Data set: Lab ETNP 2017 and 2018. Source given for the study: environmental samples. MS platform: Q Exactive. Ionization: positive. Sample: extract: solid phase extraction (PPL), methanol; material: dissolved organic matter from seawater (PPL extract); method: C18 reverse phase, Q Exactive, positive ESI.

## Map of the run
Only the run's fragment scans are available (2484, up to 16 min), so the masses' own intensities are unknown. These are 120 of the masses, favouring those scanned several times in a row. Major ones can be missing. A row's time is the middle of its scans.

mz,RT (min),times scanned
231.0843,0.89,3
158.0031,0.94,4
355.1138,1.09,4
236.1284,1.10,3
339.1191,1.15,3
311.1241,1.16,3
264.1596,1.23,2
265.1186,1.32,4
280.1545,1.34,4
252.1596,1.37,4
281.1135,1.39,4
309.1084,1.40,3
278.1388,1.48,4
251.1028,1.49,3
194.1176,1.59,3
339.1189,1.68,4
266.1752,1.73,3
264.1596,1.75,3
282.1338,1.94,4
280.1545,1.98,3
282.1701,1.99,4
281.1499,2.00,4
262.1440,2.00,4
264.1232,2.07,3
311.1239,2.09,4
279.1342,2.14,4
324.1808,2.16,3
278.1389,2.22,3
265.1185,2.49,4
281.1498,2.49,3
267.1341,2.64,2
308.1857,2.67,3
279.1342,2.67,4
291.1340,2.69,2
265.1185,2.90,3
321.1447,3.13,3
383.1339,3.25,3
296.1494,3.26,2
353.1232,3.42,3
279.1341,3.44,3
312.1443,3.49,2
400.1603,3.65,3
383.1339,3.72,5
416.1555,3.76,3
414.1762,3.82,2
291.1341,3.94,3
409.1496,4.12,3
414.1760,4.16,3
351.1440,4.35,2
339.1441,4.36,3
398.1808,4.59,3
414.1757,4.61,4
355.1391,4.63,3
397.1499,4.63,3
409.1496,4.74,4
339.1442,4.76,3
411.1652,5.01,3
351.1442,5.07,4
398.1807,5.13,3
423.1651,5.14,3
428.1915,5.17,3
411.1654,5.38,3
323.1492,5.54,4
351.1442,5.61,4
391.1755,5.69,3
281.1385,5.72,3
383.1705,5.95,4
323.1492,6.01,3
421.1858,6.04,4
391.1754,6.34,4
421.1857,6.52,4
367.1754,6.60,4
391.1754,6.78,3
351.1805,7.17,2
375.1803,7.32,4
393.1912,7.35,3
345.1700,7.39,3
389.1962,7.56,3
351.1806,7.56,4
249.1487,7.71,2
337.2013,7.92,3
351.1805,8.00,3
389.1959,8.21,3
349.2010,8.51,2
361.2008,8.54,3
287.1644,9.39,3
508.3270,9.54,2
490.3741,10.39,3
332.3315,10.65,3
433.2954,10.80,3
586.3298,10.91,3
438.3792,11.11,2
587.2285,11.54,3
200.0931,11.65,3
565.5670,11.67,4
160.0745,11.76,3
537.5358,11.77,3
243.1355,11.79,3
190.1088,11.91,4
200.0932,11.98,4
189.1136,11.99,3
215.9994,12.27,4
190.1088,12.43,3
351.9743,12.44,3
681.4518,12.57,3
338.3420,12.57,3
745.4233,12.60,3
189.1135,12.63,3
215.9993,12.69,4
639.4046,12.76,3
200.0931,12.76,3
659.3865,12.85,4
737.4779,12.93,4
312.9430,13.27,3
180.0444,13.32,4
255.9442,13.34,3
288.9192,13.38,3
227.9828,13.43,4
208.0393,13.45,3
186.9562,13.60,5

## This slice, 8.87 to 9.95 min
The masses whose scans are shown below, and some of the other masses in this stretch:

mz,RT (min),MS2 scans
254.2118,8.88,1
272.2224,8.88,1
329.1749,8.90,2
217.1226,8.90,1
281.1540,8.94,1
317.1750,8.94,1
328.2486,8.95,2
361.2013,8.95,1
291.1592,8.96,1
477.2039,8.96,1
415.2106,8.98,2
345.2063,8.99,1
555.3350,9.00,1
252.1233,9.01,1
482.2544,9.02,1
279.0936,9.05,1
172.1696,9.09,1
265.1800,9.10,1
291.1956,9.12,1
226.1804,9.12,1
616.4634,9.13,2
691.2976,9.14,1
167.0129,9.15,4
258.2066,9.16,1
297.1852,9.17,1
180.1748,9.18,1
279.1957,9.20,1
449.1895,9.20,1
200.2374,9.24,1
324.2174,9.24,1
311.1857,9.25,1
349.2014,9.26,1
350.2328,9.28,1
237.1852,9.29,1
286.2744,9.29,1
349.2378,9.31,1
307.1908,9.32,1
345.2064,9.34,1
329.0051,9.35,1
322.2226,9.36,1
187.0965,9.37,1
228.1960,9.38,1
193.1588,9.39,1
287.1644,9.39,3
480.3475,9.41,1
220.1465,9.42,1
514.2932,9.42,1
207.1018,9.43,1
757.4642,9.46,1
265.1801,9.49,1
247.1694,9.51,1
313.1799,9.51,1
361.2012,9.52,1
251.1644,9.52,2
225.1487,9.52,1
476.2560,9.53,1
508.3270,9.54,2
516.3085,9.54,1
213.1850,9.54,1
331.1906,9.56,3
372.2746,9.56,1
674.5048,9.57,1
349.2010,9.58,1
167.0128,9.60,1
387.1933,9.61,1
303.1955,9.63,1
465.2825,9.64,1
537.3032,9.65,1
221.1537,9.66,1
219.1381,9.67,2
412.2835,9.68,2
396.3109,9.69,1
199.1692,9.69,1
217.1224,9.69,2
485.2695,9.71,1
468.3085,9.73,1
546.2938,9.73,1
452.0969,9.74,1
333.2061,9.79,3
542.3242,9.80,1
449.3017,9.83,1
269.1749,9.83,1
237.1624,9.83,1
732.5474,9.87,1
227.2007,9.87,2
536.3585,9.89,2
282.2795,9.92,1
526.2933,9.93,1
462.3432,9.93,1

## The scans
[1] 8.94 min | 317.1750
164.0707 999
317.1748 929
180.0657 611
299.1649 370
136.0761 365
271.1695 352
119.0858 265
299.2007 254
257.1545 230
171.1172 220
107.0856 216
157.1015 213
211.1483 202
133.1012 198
Best ion formula, uncertain: C19H25O4+.
Fragment ions:
- 107.0856 = C8H11+
- 119.0858 = C9H11+
- 133.1012 = C10H13+
- 157.1015 = C12H13+
- 171.1172 = C13H15+
- 211.1483 = C16H19+
- 257.1545 = C17H21O2+ (C2H4O2 lost)
- 271.1695 = C18H23O2+ (CH2O2 lost)
- 299.1649 = C19H23O3+ (H2O lost)
- 317.1748 = C19H25O4+ precursor

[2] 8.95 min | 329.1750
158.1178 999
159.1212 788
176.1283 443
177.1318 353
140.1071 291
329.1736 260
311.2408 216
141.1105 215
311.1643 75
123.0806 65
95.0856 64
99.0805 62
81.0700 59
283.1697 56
The ion is C20H25O4+. This scan alone may not settle the call. Some main peaks are unassigned, so the spectrum may be mixed.

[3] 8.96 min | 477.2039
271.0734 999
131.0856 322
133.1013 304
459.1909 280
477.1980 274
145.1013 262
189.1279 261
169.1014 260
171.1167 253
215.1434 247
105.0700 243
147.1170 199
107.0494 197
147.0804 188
Ranked ion formulas (unconfirmed): C25H34O7P+, score 0.84. The first would be C25H33O7P as [M+H]+. Under C25H34O7P+: assigned ions: 271.0734 C12H16O5P+, 215.1434 C15H19O+, 189.1279 C13H17O+, 171.1167 C13H15+, 169.1014 C13H13+, 147.1170 C11H15+, 147.0804 C10H11O+, 133.1013 C10H13+, 131.0856 C10H11+, 107.0494 C7H7O+, 105.0700 C8H9+.

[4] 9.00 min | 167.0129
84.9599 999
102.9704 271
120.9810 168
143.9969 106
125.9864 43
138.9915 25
Likely inorganic or metal-containing ion.

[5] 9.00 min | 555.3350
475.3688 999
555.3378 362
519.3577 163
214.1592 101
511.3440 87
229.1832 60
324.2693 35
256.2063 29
Precursor loses HCl to 519.3577, HPO3 to 475.3688. Ranked ion formulas (unconfirmed): C33H48ClN2O3+, score 0.10.

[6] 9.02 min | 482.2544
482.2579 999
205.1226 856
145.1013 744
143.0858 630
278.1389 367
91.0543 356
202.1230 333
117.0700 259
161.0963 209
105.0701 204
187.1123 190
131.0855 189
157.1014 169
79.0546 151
Ranked ion formulas (unconfirmed): C28H36NO6+, score 0.82. Under C28H36NO6+: peaks explained: 278.1389 C15H20NO4+, 205.1226 C13H17O2+, 202.1230 C13H16NO+, 187.1123 C13H15O+, 161.0963 C11H13O+, 157.1014 C12H13+, 143.0858 C11H11+, 131.0855 C10H11+, 117.0700 C9H9+, 105.0701 C8H9+, 91.0543 C7H7+, 79.0546 C6H7+.

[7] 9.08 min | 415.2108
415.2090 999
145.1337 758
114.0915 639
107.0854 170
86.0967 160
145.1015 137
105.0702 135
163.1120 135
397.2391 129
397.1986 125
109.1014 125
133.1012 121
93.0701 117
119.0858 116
Small ions: 163.1120 C11H15O+, 145.1337 C7H17N2O+, 133.1012 C10H13+, 119.0858 C9H11+, 114.0915 C6H12NO+, 109.1014 C8H13+, 107.0854 C8H11+, 105.0702 C8H9+, 93.0701 C7H9+, 86.0967 C5H12N+. Often a marker: 86.0967 (leucine or isoleucine immonium); isomers are possible. Ranked ion formulas (unconfirmed): C19H32ClN4O4+, score 0.15.

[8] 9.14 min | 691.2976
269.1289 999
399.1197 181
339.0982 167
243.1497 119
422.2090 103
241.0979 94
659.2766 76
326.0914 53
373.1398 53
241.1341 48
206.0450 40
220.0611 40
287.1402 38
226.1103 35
Best ion formula, uncertain: C36H43N4O10+.
Fragment ions:
- 206.0450 = C10H8NO4+
- 220.0611 = C11H10NO4+
- 241.0979 = C14H13N2O2+
- 241.1341 = C15H17N2O+
- 243.1497 = C15H19N2O+
- 269.1289 = C16H17N2O2+
- 339.0982 = C18H15N2O5+
- 373.1398 = C19H21N2O6+
- 399.1197 = C20H19N2O7+

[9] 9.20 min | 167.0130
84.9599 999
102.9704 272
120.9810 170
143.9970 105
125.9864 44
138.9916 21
Likely inorganic or metal-containing ion.

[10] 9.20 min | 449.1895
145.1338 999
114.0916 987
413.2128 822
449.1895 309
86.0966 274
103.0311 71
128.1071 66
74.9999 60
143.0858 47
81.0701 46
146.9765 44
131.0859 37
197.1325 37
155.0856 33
Precursor loses HCl to 413.2128. Small ions: 145.1338 C7H17N2O+, 128.1071 C7H14NO+, 114.0916 C6H12NO+, 86.0966 C5H12N+. Often a marker: 86.0966 (leucine or isoleucine immonium); isomers are possible.

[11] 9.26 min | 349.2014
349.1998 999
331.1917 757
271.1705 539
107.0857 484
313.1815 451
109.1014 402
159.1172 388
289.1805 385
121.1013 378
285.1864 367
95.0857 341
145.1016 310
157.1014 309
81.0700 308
Likely formula C20H28O5 ([M+H]+, ion C20H29O5+).
Fragment ions:
- 81.0700 = C6H9+
- 95.0857 = C7H11+
- 107.0857 = C8H11+
- 109.1014 = C8H13+
- 121.1013 = C9H13+
- 157.1014 = C12H13+
- 159.1172 = C12H15+
- 271.1705 = C18H23O2+ (C2H6O3 lost)
- 289.1805 = C18H25O3+ (C2H4O2 lost)
- 331.1917 = C20H27O4+ (H2O lost)
- 349.1998 = C20H29O5+ precursor

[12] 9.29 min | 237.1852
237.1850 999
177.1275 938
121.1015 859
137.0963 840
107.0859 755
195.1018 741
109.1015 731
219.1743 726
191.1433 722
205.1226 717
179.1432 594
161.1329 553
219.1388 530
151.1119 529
The ion is C15H25O2+.
Fragment ions:
- 107.0859 = C8H11+
- 109.1015 = C8H13+
- 121.1015 = C9H13+
- 137.0963 = C9H13O+
- 151.1119 = C10H15O+ (C5H10O lost)
- 161.1329 = C12H17+ (C3H8O2 lost)
- 177.1275 = C12H17O+ (C3H8O lost)
- 179.1432 = C12H19O+ (C3H6O lost)
- 191.1433 = C13H19O+ (C2H6O lost)
- 219.1743 = C15H23O+ (H2O lost)
- 237.1850 = C15H25O2+ precursor

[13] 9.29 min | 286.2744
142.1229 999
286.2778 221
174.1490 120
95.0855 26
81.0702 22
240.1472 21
The ion is C17H36NO2+.
Fragment ions:
- 142.1229 = C8H16NO+
- 174.1490 = C9H20NO2+
- 286.2778 = C17H36NO2+ precursor

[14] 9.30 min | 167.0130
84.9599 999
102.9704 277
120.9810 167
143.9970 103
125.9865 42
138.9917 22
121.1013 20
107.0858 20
Likely inorganic or metal-containing ion.

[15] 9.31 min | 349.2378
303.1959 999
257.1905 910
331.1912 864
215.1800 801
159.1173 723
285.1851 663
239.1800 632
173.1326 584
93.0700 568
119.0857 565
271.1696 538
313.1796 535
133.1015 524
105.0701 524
The ion is C21H33O4+.
Fragment ions:
- 93.0700 = C7H9+
- 105.0701 = C8H9+
- 119.0857 = C9H11+
- 133.1015 = C10H13+
- 159.1173 = C12H15+
- 173.1326 = C13H17+
- 215.1800 = C16H23+
- 239.1800 = C18H23+
- 257.1905 = C18H25O+ (C3H8O3 lost)
- 271.1696 = C18H23O2+
- 285.1851 = C19H25O2+
- 303.1959 = C19H27O3+ (C2H6O lost)

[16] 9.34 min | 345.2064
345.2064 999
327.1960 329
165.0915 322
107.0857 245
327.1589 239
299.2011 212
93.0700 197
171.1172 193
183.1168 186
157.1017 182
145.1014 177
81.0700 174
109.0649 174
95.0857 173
The ion is C21H29O4+.
Fragment ions:
- 81.0700 = C6H9+
- 93.0700 = C7H9+
- 95.0857 = C7H11+
- 107.0857 = C8H11+
- 109.0649 = C7H9O+
- 157.1017 = C12H13+
- 165.0915 = C10H13O2+
- 171.1172 = C13H15+
- 183.1168 = C14H15+
- 299.2011 = C20H27O2+ (CH2O2 lost)
- 327.1960 = C21H27O3+ (H2O lost)
- 345.2064 = C21H29O4+ precursor

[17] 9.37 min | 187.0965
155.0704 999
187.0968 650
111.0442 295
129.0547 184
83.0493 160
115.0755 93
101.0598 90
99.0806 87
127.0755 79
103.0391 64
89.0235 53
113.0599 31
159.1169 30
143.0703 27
The ion is C9H15O4+.
Fragment ions:
- 83.0493 = C5H7O+
- 89.0235 = C3H5O3+ (C6H10O lost)
- 99.0806 = C6H11O+ (C3H4O3 lost)
- 101.0598 = C5H9O2+ (C4H6O2 lost)
- 103.0391 = C4H7O3+ (C5H8O lost)
- 111.0442 = C6H7O2+ (C3H8O2 lost)
- 115.0755 = C6H11O2+ (C3H4O2 lost)
- 127.0755 = C7H11O2+ (C2H4O2 lost)
- 129.0547 = C6H9O3+ (C3H6O lost)
- 155.0704 = C8H11O3+ (CH4O lost)
- 187.0968 = C9H15O4+ precursor

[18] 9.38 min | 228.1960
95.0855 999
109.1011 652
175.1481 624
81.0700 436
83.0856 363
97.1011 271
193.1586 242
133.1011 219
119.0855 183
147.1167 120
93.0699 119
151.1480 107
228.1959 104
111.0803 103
The ion is C13H26NO2+. Class: Fatty Acyls.
Fragment ions:
- 81.0700 = C6H9+
- 83.0856 = C6H11+
- 93.0699 = C7H9+
- 95.0855 = C7H11+
- 97.1011 = C7H13+
- 109.1011 = C8H13+
- 111.0803 = C7H11O+
- 119.0855 = C9H11+
- 133.1011 = C10H13+
- 147.1167 = C11H15+
- 151.1480 = C11H19+ (C2H7NO2 lost)
- 175.1481 = C13H19+ (2 H2O + NH3 lost)
- 193.1586 = C13H21O+ (H2O + NH3 lost)
- 228.1959 = C13H26NO2+ precursor

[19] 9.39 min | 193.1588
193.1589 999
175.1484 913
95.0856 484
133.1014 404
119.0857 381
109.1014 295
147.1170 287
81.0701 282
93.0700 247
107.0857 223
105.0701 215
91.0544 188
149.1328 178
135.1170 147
The ion is C13H21O+. May be an in-source fragment.
Fragment ions:
- 81.0701 = C6H9+
- 91.0544 = C7H7+
- 93.0700 = C7H9+
- 95.0856 = C7H11+ (C6H10O lost)
- 105.0701 = C8H9+ (C5H12O lost)
- 107.0857 = C8H11+ (C5H10O lost)
- 109.1014 = C8H13+ (C5H8O lost)
- 119.0857 = C9H11+ (C4H10O lost)
- 133.1014 = C10H13+ (C3H8O lost)
- 135.1170 = C10H15+ (C3H6O lost)
- 147.1170 = C11H15+ (C2H6O lost)
- 149.1328 = C11H17+ (C2H4O lost)
- 175.1484 = C13H19+ (H2O lost)
- 193.1589 = C13H21O+ precursor

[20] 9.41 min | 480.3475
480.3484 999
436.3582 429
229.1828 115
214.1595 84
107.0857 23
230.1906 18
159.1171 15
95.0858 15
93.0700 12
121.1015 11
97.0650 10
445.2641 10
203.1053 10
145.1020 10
Best ion formula, uncertain: C31H46NO3+.
Fragment ions:
- 107.0857 = C8H11+
- 214.1595 = C15H20N+
- 229.1828 = C16H23N+•
- 230.1906 = C16H24N+
- 436.3582 = C30H46NO+ (CO2 lost)
- 480.3484 = C31H46NO3+ precursor
Possible structures for C31H45NO3 [M+H]+ (probability):
- 27% CC1(C)CCC2(C(=O)O)CCC3(C)C(=CCC4C5(C)Cc6cnoc6C(C)(C)C5CCC43C)C2C1
- 14% CC1CCC2(C(=O)O)CCC3(C)C(=CCC4C5(C)Cc6cnoc6C(C)(C)C5CCC43C)C2C1C
- 59% not listed

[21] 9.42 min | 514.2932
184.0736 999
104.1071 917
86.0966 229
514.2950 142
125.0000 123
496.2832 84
LPC 18:5, C26H44NO7P, [M+H]+; lysophosphatidylcholine by its class-specific fragments.
Fragment ions:
- 86.0966 = C5H12N+
- 104.1071 = C5H14NO+
- 125.0000 = C2H6O4P+
- 184.0736 = C5H15NO4P+
- 496.2832 = C26H43NO6P+ (H2O lost)
- 514.2950 = C26H45NO7P+ precursor

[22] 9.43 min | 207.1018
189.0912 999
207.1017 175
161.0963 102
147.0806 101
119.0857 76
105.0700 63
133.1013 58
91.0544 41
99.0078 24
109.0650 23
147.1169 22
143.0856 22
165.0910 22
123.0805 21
The ion is C12H15O3+.
Fragment ions:
- 91.0544 = C7H7+
- 105.0700 = C8H9+
- 119.0857 = C9H11+ (C3H4O3 lost)
- 133.1013 = C10H13+ (C2H2O3 lost)
- 147.0806 = C10H11O+ (C2H4O2 lost)
- 161.0963 = C11H13O+ (CH2O2 lost)
- 189.0912 = C12H13O2+ (H2O lost)
- 207.1017 = C12H15O3+ precursor

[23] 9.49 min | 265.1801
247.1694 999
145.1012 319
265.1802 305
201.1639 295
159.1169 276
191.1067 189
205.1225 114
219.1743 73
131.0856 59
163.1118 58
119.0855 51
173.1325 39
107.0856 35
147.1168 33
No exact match. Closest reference: parthenolide, C=C1C(=O)OC2C1CCC(C)=CCCC1(C)OC21 ([M+H]+ 249.1485), shifted by +16.0313 (+CH4). 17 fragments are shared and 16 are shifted. That gives C16H24O3 ([M+H]+). Treat the relationship as a lead only.
Fragment ions:
- 107.0856 = C8H11+
- 119.0855 = C9H11+
- 131.0856 = C10H11+
- 147.1168 = C11H15+
- 159.1169 = C12H15+
- 163.1118 = C11H15O+
- 173.1325 = C13H17+ (C3H8O3 lost)
- 191.1067 = C12H15O2+ (C4H10O lost)
- 201.1639 = C15H21+ (CH2O2 + H2O lost)
- 205.1225 = C13H17O2+ (C3H8O lost)
- 219.1743 = C15H23O+ (CH2O2 lost)
- 247.1694 = C16H23O2+ (H2O lost)
- 265.1802 = C16H25O3+ precursor

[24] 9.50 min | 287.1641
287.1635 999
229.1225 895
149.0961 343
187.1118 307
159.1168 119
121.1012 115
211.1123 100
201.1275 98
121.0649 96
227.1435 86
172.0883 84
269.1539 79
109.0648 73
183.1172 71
The ion is C18H23O3+.
Fragment ions:
- 109.0648 = C7H9O+
- 121.0649 = C8H9O+
- 121.1012 = C9H13+
- 149.0961 = C10H13O+
- 159.1168 = C12H15+
- 183.1172 = C14H15+
- 187.1118 = C13H15O+
- 201.1275 = C14H17O+ (C4H6O2 lost)
- 211.1123 = C15H15O+ (C3H8O2 lost)
- 227.1435 = C16H19O+ (C2H4O2 lost)
- 229.1225 = C15H17O2+ (C3H6O lost)
- 269.1539 = C18H21O2+ (H2O lost)
- 287.1635 = C18H23O3+ precursor

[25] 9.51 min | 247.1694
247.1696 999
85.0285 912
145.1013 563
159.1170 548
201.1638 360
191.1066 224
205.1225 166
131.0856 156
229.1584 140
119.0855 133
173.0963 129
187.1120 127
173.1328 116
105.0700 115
Comes out with scan 23, and the two masses fit one molecule, C16H24O3, as [M+H]+ there and [M+H-H2O]+ here. The ion is then C16H23O2+.
Fragment ions:
- 85.0285 = C4H5O2+
- 105.0700 = C8H9+
- 119.0855 = C9H11+
- 131.0856 = C10H11+
- 159.1170 = C12H15+ (C4H8O2 lost)
- 173.0963 = C12H13O+ (C4H10O lost)
- 173.1328 = C13H17+ (C3H6O2 lost)
- 187.1120 = C13H15O+ (C3H8O lost)
- 191.1066 = C12H15O2+ (C4H8 lost)
- 201.1638 = C15H21+ (CH2O2 lost)
- 205.1225 = C13H17O2+ (C3H6 lost)
- 229.1584 = C16H21O+ (H2O lost)
- 247.1696 = C16H23O2+ precursor

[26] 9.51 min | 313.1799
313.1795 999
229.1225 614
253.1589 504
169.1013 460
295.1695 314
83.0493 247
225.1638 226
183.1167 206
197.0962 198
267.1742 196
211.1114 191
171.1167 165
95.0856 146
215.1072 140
The ion is C20H25O3+.
Fragment ions:
- 83.0493 = C5H7O+
- 95.0856 = C7H11+
- 169.1013 = C13H13+
- 171.1167 = C13H15+
- 183.1167 = C14H15+
- 197.0962 = C14H13O+
- 211.1114 = C15H15O+
- 215.1072 = C14H15O2+ (C6H10O lost)
- 225.1638 = C17H21+ (C3H4O3 lost)
- 229.1225 = C15H17O2+ (C5H8O lost)
- 253.1589 = C18H21O+ (C2H4O2 lost)
- 267.1742 = C19H23O+ (CH2O2 lost)
- 295.1695 = C20H23O2+ (H2O lost)
- 313.1795 = C20H25O3+ precursor

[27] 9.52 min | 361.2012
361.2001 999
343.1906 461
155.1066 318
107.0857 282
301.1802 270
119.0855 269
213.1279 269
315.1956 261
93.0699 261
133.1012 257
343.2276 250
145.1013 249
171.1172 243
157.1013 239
The ion is C21H29O5+.
Fragment ions:
- 93.0699 = C7H9+
- 107.0857 = C8H11+
- 119.0855 = C9H11+
- 133.1012 = C10H13+
- 155.1066 = C9H15O2+
- 157.1013 = C12H13+
- 171.1172 = C13H15+
- 213.1279 = C15H17O+
- 301.1802 = C19H25O3+ (C2H4O2 lost)
- 315.1956 = C20H27O3+ (CH2O2 lost)
- 343.1906 = C21H27O4+ (H2O lost)
- 361.2001 = C21H29O5+ precursor

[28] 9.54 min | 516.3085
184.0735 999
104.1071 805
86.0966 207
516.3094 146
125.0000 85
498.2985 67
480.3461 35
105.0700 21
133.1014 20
LPC 18:4, C26H46NO7P, [M+H]+; lysophosphatidylcholine by its class-specific fragments.
Fragment ions:
- 86.0966 = C5H12N+
- 104.1071 = C5H14NO+
- 125.0000 = C2H6O4P+
- 184.0735 = C5H15NO4P+
- 498.2985 = C26H45NO6P+ (H2O lost)
- 516.3094 = C26H47NO7P+ precursor

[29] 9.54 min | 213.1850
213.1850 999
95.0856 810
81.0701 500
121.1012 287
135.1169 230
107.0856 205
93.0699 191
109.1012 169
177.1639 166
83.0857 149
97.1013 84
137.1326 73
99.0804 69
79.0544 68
Likely formula C13H24O2 ([M+H]+, ion C13H25O2+).
Fragment ions:
- 79.0544 = C6H7+
- 81.0701 = C6H9+
- 83.0857 = C6H11+
- 93.0699 = C7H9+
- 95.0856 = C7H11+
- 97.1013 = C7H13+
- 99.0804 = C6H11O+
- 107.0856 = C8H11+
- 109.1012 = C8H13+
- 135.1169 = C10H15+
- 137.1326 = C10H17+ (C3H8O2 lost)
- 177.1639 = C13H21+ (2 H2O lost)
- 213.1850 = C13H25O2+ precursor

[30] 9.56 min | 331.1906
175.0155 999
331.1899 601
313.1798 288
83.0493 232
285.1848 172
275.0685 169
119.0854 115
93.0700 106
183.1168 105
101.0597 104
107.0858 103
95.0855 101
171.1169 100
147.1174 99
The ion is C20H27O4+.
Fragment ions:
- 83.0493 = C5H7O+
- 93.0700 = C7H9+
- 95.0855 = C7H11+
- 101.0597 = C5H9O2+
- 107.0858 = C8H11+
- 119.0854 = C9H11+
- 147.1174 = C11H15+
- 171.1169 = C13H15+
- 183.1168 = C14H15+
- 285.1848 = C19H25O2+ (CH2O2 lost)
- 313.1798 = C20H25O3+ (H2O lost)
- 331.1899 = C20H27O4+ precursor

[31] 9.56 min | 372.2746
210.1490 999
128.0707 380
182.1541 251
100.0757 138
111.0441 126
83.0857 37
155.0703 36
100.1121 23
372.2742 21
The ion is C20H38NO5+.
Fragment ions:
- 100.0757 = C5H10NO+
- 111.0441 = C6H7O2+
- 128.0707 = C6H10NO2+
- 182.1541 = C11H20NO+
- 210.1490 = C12H20NO2+
- 372.2742 = C20H38NO5+ precursor

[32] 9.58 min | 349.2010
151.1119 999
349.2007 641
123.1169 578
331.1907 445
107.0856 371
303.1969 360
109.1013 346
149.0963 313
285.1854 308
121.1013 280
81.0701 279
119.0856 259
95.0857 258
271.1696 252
Likely formula C20H28O5 ([M+H]+, ion C20H29O5+).
Fragment ions:
- 81.0701 = C6H9+
- 95.0857 = C7H11+
- 107.0856 = C8H11+
- 109.1013 = C8H13+
- 119.0856 = C9H11+
- 121.1013 = C9H13+
- 123.1169 = C9H15+
- 149.0963 = C10H13O+
- 151.1119 = C10H15O+
- 271.1696 = C18H23O2+ (C2H6O3 lost)
- 285.1854 = C19H25O2+ (CH2O2 + H2O lost)
- 331.1907 = C20H27O4+ (H2O lost)
- 349.2007 = C20H29O5+ precursor

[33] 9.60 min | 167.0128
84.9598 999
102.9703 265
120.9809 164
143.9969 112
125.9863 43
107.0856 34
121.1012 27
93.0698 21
Likely inorganic or metal-containing ion.

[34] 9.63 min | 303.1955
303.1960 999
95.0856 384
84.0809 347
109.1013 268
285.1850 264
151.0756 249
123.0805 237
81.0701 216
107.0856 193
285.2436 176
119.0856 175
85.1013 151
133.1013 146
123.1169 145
Precursor loses H2O to 285.1850. Small ions: 151.0756 C9H11O2+, 133.1013 C10H13+, 123.1169 C9H15+, 123.0805 C8H11O+, 119.0856 C9H11+, 109.1013 C8H13+, 107.0856 C8H11+, 95.0856 C7H11+, 85.1013 C6H13+, 84.0809 C5H10N+, 81.0701 C6H9+. Often a marker: 84.0809 (lysine or pipecolate immonium); isomers are possible.

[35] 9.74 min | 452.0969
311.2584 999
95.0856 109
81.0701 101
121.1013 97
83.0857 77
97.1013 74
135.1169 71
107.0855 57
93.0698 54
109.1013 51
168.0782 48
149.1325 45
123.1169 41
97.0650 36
Small ions: 135.1169 C10H15+, 121.1013 C9H13+, 109.1013 C8H13+, 107.0855 C8H11+, 97.1013 C7H13+, 95.0856 C7H11+, 93.0698 C7H9+, 83.0857 C6H11+, 81.0701 C6H9+.

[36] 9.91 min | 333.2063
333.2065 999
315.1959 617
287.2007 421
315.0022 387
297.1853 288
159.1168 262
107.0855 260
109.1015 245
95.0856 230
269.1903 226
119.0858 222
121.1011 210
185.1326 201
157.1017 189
Likely formula C20H28O4 ([M+H]+, ion C20H29O4+).
Fragment ions:
- 95.0856 = C7H11+
- 107.0855 = C8H11+
- 109.1015 = C8H13+
- 119.0858 = C9H11+
- 121.1011 = C9H13+
- 157.1017 = C12H13+
- 159.1168 = C12H15+
- 185.1326 = C14H17+
- 269.1903 = C19H25O+ (CH2O2 + H2O lost)
- 287.2007 = C19H27O2+ (CH2O2 lost)
- 297.1853 = C20H25O2+ (2 H2O lost)
- 315.1959 = C20H27O3+ (H2O lost)
- 333.2065 = C20H29O4+ precursor

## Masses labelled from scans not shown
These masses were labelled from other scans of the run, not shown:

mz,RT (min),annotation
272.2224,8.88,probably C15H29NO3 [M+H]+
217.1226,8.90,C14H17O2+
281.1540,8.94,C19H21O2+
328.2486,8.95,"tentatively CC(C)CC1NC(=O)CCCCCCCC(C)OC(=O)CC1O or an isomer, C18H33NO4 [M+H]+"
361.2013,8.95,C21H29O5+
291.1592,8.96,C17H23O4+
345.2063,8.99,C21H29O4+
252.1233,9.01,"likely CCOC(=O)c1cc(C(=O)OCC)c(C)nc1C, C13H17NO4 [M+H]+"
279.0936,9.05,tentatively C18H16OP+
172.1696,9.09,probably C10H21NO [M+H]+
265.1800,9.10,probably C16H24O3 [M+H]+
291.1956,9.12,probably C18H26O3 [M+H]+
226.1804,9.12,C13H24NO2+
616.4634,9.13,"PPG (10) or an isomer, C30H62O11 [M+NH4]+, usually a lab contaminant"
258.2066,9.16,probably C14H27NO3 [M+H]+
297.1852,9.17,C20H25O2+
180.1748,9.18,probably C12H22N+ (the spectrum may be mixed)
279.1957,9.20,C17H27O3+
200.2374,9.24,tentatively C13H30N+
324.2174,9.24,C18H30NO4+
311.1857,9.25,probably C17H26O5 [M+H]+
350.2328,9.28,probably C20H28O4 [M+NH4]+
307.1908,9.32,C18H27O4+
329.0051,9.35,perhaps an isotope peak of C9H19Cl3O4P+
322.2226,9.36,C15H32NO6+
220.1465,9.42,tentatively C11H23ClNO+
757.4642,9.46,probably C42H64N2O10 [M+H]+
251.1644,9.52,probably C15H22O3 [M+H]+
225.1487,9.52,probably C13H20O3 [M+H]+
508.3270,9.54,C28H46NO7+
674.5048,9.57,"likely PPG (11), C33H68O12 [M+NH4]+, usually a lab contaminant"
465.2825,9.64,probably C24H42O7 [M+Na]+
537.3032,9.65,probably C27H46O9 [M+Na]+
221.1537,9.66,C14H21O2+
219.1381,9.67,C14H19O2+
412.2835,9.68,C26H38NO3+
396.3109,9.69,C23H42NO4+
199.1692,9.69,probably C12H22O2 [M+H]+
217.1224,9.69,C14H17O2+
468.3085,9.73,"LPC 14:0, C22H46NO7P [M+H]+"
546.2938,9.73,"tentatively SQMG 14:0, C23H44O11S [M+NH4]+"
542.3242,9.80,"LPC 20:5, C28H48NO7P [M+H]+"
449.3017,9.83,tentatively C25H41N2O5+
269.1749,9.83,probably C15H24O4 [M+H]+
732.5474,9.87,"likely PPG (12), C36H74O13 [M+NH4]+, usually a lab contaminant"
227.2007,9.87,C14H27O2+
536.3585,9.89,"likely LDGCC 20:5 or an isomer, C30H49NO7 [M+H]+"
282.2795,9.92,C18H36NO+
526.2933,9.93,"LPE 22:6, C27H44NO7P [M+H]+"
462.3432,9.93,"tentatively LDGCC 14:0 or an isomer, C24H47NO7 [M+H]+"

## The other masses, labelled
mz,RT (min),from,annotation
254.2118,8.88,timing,probably [M+H-H2O]+ of the molecule that gives 272.2224 (C15H29NO3)
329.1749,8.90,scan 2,probably C20H25O4+ (the spectrum may be mixed)
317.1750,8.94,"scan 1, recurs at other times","tentatively C19H25O4+ (perhaps background, or a peak's tail)"
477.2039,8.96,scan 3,unknown
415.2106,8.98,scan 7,unknown
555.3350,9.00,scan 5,unknown
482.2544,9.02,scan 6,unknown
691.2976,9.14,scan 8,tentatively C36H43N4O10+
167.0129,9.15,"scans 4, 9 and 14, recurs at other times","probably an inorganic or metal-containing ion (perhaps background, or a peak's tail)"
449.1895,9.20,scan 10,unknown
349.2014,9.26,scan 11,probably C20H28O5 [M+H]+
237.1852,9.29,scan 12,C15H25O2+
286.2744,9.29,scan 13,C17H36NO2+
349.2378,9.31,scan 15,C21H33O4+
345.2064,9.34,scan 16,C21H29O4+
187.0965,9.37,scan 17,C9H15O4+
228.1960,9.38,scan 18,C13H26NO2+
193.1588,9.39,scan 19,C13H21O+
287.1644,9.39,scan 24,C18H23O3+
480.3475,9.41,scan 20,tentatively C31H46NO3+
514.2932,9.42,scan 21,"LPC 18:5, C26H44NO7P [M+H]+"
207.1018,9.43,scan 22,C12H15O3+
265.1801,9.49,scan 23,probably C16H24O3 [M+H]+
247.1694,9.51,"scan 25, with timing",probably [M+H-H2O]+ of the molecule that gives 265.1801 (C16H24O3)
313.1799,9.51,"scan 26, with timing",probably [M+H-2H2O]+ of the molecule that gives 349.2010 (C20H28O5)
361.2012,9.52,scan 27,C21H29O5+
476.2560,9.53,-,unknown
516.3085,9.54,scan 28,"LPC 18:4, C26H46NO7P [M+H]+"
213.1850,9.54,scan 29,probably C13H24O2 [M+H]+
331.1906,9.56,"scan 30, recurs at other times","C20H27O4+ (perhaps background, or a peak's tail)"
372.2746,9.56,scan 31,C20H38NO5+
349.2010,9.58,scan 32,probably C20H28O5 [M+H]+
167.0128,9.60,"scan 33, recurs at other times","probably an inorganic or metal-containing ion (perhaps background, or a peak's tail)"
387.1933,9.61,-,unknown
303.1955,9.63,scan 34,unknown
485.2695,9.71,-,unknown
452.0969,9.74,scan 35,unknown
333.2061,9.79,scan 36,probably C20H28O4 [M+H]+
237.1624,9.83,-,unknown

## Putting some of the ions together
- At 8.88 min, 2 masses probably come from one molecule, C15H29NO3: 272.2224 [M+H]+ and 254.2118 [M+H-H2O]+.
- At 9.49 min, 2 masses probably come from one molecule, C16H24O3: 265.1801 [M+H]+ and 247.1694 [M+H-H2O]+.
- At 9.58 min, 2 masses probably come from one molecule, C20H28O5: 349.2010 [M+H]+ and 313.1799 [M+H-2H2O]+.